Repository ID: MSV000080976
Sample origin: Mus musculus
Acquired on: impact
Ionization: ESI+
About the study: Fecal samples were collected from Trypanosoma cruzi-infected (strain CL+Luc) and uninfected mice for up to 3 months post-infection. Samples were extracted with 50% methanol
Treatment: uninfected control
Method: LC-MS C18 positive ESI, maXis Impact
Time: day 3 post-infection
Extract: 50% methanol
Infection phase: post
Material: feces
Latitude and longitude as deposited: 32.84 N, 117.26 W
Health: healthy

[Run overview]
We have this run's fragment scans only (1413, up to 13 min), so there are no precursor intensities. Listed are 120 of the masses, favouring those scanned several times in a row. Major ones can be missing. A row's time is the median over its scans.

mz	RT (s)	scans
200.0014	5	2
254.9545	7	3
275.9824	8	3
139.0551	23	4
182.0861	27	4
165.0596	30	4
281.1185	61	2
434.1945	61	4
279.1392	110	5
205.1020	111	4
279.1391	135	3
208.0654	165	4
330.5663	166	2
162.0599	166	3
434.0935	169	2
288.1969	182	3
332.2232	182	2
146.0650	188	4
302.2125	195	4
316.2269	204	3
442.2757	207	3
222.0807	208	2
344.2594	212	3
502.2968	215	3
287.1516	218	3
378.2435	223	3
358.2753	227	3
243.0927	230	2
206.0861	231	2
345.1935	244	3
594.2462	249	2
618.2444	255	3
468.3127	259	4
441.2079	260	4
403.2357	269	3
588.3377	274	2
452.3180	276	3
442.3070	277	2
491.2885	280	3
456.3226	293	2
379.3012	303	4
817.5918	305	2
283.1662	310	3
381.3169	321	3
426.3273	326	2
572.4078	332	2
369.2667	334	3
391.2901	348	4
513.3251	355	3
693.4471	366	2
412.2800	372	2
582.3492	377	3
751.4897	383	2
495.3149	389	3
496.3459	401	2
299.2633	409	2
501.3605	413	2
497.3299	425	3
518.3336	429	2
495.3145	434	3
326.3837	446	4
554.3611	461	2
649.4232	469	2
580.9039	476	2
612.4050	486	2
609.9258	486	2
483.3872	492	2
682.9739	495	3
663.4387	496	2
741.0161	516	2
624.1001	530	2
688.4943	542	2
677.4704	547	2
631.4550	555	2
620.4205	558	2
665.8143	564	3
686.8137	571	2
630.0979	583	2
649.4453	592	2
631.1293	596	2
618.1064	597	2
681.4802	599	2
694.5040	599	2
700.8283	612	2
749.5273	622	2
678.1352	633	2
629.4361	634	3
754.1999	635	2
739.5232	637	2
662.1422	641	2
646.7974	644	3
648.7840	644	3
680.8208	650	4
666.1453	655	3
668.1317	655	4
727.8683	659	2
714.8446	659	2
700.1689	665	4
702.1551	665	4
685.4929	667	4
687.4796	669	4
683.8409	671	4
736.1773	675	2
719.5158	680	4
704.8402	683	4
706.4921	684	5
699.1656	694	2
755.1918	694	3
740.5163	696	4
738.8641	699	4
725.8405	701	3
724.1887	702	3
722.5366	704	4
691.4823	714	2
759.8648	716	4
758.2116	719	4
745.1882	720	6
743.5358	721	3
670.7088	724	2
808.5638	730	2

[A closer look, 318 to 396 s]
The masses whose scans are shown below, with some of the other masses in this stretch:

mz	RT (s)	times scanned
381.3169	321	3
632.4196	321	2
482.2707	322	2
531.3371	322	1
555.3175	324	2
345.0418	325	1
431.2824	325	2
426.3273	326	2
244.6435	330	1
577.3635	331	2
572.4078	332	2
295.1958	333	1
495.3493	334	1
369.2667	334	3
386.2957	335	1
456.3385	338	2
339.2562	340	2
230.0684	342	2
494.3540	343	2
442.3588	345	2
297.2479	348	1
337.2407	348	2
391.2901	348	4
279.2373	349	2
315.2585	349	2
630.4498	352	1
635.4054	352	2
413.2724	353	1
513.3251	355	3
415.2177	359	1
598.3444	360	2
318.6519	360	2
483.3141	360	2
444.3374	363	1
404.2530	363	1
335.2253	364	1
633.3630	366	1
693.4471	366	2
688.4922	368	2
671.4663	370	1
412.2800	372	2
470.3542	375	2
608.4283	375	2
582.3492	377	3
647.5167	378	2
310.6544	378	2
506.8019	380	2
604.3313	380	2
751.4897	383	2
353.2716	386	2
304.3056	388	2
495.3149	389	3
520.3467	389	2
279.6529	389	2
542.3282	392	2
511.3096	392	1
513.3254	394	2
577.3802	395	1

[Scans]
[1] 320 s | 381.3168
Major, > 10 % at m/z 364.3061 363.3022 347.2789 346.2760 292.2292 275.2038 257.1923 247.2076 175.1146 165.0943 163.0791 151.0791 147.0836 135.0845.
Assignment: Tentative composition C22H41N2O3+. This scan alone may not settle the call.

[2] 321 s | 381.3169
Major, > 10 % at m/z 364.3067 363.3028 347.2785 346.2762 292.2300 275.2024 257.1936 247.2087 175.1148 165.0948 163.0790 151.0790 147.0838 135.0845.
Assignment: Tentative composition C22H41N2O3+. This scan alone may not settle the call.

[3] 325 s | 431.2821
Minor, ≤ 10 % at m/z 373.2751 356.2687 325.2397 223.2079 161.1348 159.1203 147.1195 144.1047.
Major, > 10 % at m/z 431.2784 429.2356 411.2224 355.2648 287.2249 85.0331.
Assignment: Tentative composition C24H40NaO5+. This scan alone may not settle the call.

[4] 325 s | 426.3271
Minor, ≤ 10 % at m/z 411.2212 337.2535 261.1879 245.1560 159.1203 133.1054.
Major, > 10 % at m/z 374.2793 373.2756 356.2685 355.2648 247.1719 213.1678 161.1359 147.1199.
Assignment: [M+NH4]+ of C24H40O5; a weak lead is cholic acid, CC(CCC(=O)O)C1CCC2C3C(O)CC4CC(O)CCC4(C)C3CC(O)C12C or something close to it. This scan alone may not settle the call. Estimated probability 0.57.
Possible structures for C24H40O5 [M+NH4]+ (probability):
cholic acid, CC(CCC(=O)O)C1CCC2C3C(O)CC4CC(O)CCC4(C)C3CC(O)C12C (8%)
1,3,12-Trihydroxycholan-24-oic acid, CC(CCC(=O)O)C1CCC2C3CCC4CC(O)CC(O)C4(C)C3CC(O)C12C (4%)
CC(CCC(=O)O)C1CC(O)C2C3CCC4CC(O)CCC4(C)C3C(O)CC12C (3%)
not listed (85%)

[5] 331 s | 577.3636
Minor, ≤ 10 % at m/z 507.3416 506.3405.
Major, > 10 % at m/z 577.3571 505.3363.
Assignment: Likely formula C27H54O11 ([M+Na]+, ion C27H54NaO11+). Another ion of the same compound would help confirm this. Estimated probability 0.70.

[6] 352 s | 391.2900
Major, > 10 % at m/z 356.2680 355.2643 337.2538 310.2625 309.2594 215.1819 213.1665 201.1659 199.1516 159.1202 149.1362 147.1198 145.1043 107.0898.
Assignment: Likely formula C24H38O4 ([M+H]+, ion C24H39O4+). This scan alone may not settle the call. Estimated probability 0.85.

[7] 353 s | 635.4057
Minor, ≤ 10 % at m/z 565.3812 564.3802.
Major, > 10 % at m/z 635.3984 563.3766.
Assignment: Likely formula C30H60O12 ([M+Na]+, ion C30H60NaO12+). Another ion of the same compound would help confirm this. Estimated probability 0.83.

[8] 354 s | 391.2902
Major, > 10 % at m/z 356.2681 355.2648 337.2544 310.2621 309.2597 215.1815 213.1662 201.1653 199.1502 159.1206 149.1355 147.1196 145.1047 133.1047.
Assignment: Likely formula C24H38O4 ([M+H]+, ion C24H39O4+). Estimated probability 0.84. Likely class: Steroids and steroid derivatives. This scan alone may not settle the call.

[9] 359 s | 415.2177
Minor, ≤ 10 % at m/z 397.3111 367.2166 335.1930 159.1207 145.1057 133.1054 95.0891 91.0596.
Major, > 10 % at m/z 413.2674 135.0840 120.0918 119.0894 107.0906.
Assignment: Tentative composition C24H31O6+. Some main peaks are unassigned, so the spectrum may be mixed.

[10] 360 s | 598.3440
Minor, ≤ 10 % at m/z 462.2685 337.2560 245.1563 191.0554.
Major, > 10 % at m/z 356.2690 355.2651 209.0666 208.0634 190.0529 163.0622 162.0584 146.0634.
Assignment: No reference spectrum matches. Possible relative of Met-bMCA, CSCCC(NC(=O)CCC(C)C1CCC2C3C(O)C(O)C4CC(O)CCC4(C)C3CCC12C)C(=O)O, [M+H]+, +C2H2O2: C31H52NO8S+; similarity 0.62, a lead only. Formula candidates: C31H52NO8S+ 0.14.

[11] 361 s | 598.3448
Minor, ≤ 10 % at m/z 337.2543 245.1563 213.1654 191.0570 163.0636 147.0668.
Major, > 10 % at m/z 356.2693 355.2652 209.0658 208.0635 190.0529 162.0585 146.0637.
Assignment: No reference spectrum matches. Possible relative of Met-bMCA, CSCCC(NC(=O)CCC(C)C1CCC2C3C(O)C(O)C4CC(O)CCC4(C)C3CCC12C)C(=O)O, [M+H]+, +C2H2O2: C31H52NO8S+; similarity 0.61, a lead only. Formula candidates: C31H52NO8S+ 0.13.

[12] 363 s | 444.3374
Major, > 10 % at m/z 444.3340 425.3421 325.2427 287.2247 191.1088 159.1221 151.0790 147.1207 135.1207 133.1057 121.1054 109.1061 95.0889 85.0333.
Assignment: Tentative composition C24H46NO6+. This scan alone may not settle the call. Some main peaks are unassigned, so the spectrum may be mixed.

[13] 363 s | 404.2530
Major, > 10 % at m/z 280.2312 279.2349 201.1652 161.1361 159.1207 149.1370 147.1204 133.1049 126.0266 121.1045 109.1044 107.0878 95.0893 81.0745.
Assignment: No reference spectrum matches. No confident formula.

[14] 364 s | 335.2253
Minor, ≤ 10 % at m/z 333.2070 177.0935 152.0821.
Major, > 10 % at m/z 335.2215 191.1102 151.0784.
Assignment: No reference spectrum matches. Formula candidates: C17H35O4S+ 0.09.

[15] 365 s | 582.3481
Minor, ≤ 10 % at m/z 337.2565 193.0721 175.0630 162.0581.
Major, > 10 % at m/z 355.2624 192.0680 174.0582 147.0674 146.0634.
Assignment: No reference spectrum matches. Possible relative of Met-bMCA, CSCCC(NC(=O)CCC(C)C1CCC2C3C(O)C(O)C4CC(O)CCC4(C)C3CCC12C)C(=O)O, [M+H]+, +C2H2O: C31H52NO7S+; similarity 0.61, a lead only. Formula candidates: C31H52NO7S+ 0.23.

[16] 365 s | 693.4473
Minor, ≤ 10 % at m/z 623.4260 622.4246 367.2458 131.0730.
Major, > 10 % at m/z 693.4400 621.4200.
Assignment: Likely formula C33H66O13 ([M+Na]+, ion C33H66NaO13+). Another ion of the same compound would help confirm this. Estimated probability 0.79.

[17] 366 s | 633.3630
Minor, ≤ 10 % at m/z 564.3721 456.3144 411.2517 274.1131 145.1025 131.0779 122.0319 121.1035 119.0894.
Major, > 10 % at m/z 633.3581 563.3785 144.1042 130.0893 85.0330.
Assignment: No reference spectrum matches. No confident formula.

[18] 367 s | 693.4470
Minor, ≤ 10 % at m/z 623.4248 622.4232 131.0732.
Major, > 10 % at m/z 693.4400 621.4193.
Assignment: Likely formula C33H66O13 ([M+Na]+, ion C33H66NaO13+). Another ion of the same compound would help confirm this. Estimated probability 0.77.

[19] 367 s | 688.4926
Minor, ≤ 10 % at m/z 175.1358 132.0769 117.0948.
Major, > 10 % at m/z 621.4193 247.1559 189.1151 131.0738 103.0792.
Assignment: Appears at about the same time as scan 16, and the two masses fit one molecule, C33H66O13, as [M+Na]+ there and [M+NH4]+ here. So this ion is probably C33H70NO13+.

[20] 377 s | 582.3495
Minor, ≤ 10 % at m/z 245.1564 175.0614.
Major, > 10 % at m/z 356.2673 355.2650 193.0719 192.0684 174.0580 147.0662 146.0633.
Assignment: Composition C34H48NO7+; not identified further. This scan alone may not settle the call.

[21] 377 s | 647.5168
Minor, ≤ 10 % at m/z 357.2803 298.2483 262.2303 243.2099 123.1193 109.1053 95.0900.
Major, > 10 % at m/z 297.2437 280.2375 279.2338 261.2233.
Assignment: Tentative composition C36H71O9+. Estimated probability 0.57.

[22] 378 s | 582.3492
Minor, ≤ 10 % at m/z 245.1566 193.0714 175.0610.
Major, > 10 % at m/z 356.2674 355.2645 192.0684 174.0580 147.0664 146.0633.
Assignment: Tentative composition C30H50N3O6S+. The selected precursor is its M+2 isotope peak. Estimated probability 0.52.

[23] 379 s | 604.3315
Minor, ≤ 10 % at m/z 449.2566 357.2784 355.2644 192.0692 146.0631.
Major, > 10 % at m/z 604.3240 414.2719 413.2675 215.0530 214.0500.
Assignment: Tentative composition C34H47NNaO7+. Estimated probability 0.64.
Possible structures for C34H47NO7 [M+Na]+ (probability):
CC(CCC(=O)O)C1CCC2C3C(O)CC4CC(OC(=O)CC5C(=O)Nc6ccccc65)CCC4(C)C3CC(O)C12C (in silico) (23%)
not listed (77%)

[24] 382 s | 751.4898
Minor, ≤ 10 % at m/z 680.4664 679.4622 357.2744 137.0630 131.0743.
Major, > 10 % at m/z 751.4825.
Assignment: Tentative composition C36H72NaO14+. Another ion of the same compound would help confirm this. Estimated probability 0.73.

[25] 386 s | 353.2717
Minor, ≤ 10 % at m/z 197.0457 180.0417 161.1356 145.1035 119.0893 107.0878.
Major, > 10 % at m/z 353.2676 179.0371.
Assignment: Tentative composition C21H37O4+. This scan alone may not settle the call. Some main peaks are unassigned, so the spectrum may be mixed.

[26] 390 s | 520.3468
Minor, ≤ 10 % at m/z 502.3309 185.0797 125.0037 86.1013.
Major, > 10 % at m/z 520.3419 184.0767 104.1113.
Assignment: Likely formula C26H50NO7P ([M+H]+, ion C26H51NO7P+). Estimated probability 0.98.

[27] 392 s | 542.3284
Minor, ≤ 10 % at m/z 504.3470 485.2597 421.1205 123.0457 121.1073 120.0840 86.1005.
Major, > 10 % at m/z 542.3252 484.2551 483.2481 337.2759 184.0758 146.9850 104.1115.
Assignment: Appears at about the same time as scan 26, and together they fit one molecule, C26H50NO7P, as [M+H]+ there and [M+Na]+ here. That would make the ion C26H50NNaO7P+.

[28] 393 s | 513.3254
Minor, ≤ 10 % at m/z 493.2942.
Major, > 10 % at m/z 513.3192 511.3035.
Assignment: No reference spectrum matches. Formula candidates: C24H50O9P+ 0.17.

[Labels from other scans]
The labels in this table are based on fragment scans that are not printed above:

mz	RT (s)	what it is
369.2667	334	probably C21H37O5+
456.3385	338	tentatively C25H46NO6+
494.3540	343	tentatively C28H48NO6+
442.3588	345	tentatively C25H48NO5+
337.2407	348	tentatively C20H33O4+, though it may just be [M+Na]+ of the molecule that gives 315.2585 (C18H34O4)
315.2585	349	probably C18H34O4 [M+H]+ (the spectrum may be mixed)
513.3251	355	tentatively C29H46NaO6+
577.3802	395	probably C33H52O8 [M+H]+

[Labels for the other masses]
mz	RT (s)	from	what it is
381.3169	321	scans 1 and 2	tentatively C22H41N2O3+
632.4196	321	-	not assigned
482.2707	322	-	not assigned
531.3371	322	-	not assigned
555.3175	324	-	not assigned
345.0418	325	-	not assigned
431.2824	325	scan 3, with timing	probably [M+Na]+ of the molecule that gives 426.3273 (tentatively cholic acid or an isomer)
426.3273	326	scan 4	tentatively cholic acid or an isomer, C24H40O5 [M+NH4]+
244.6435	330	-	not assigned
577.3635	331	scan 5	probably C27H54O11 [M+Na]+
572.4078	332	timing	probably [M+NH4]+ of the molecule that gives 577.3635 (C27H54O11)
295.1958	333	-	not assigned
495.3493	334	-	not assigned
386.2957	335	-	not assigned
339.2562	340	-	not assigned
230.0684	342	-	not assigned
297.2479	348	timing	probably [M+H-H2O]+ of the molecule that gives 315.2585 (C18H34O4)
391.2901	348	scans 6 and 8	probably C24H38O4 [M+H]+
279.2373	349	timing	probably [M+H-2H2O]+ of the molecule that gives 315.2585 (C18H34O4)
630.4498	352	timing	probably [M+NH4]+ of the molecule that gives 635.4054 (C30H60O12)
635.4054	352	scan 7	probably C30H60O12 [M+Na]+
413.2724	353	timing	probably [M+Na]+ of the molecule that gives 391.2901 (C24H38O4)
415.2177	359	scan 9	tentatively C24H31O6+ (the spectrum may be mixed)
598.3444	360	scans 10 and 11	not assigned
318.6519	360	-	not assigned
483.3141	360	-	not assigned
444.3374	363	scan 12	tentatively C24H46NO6+ (the spectrum may be mixed)
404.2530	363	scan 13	not assigned
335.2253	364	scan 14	not assigned
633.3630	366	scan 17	not assigned
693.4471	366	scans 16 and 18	probably C33H66O13 [M+Na]+
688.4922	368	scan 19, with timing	probably [M+NH4]+ of the molecule that gives 693.4471 (C33H66O13)
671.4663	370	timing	probably [M+H]+ of the molecule that gives 693.4471 (C33H66O13)
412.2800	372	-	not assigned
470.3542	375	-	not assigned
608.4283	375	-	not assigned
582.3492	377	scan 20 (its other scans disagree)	probably C34H48NO7+
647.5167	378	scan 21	tentatively C36H71O9+
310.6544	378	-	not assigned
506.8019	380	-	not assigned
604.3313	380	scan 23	tentatively C34H47NNaO7+
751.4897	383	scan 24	tentatively C36H72NaO14+
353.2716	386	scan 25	tentatively C21H37O4+ (the spectrum may be mixed)
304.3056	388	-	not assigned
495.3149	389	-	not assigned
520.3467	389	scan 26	probably C26H50NO7P [M+H]+
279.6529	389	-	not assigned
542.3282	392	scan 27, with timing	probably [M+Na]+ of the molecule that gives 520.3467 (C26H50NO7P)
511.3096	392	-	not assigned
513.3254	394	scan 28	not assigned

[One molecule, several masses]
- At 326 s, 2 masses probably come from one molecule, tentatively cholic acid or an isomer (C24H40O5): 426.3273 [M+NH4]+ and 431.2824 [M+Na]+.
- At 331 s, 2 masses probably come from one molecule, C27H54O11: 577.3635 [M+Na]+ and 572.4078 [M+NH4]+.
- At 348 s, 2 masses probably come from one molecule, C24H38O4: 391.2901 [M+H]+ and 413.2724 [M+Na]+.
- At 349 s, 3 masses probably come from one molecule, C18H34O4: 315.2585 [M+H]+, 297.2479 [M+H-H2O]+ and 279.2373 [M+H-2H2O]+.
- At 352 s, 2 masses probably come from one molecule, C30H60O12: 635.4054 [M+Na]+ and 630.4498 [M+NH4]+.
- At 366 s, 3 masses probably come from one molecule, C33H66O13: 693.4471 [M+Na]+, 671.4663 [M+H]+ and 688.4922 [M+NH4]+.
- At 389 s, 2 masses probably come from one molecule, C26H50NO7P: 520.3467 [M+H]+ and 542.3282 [M+Na]+.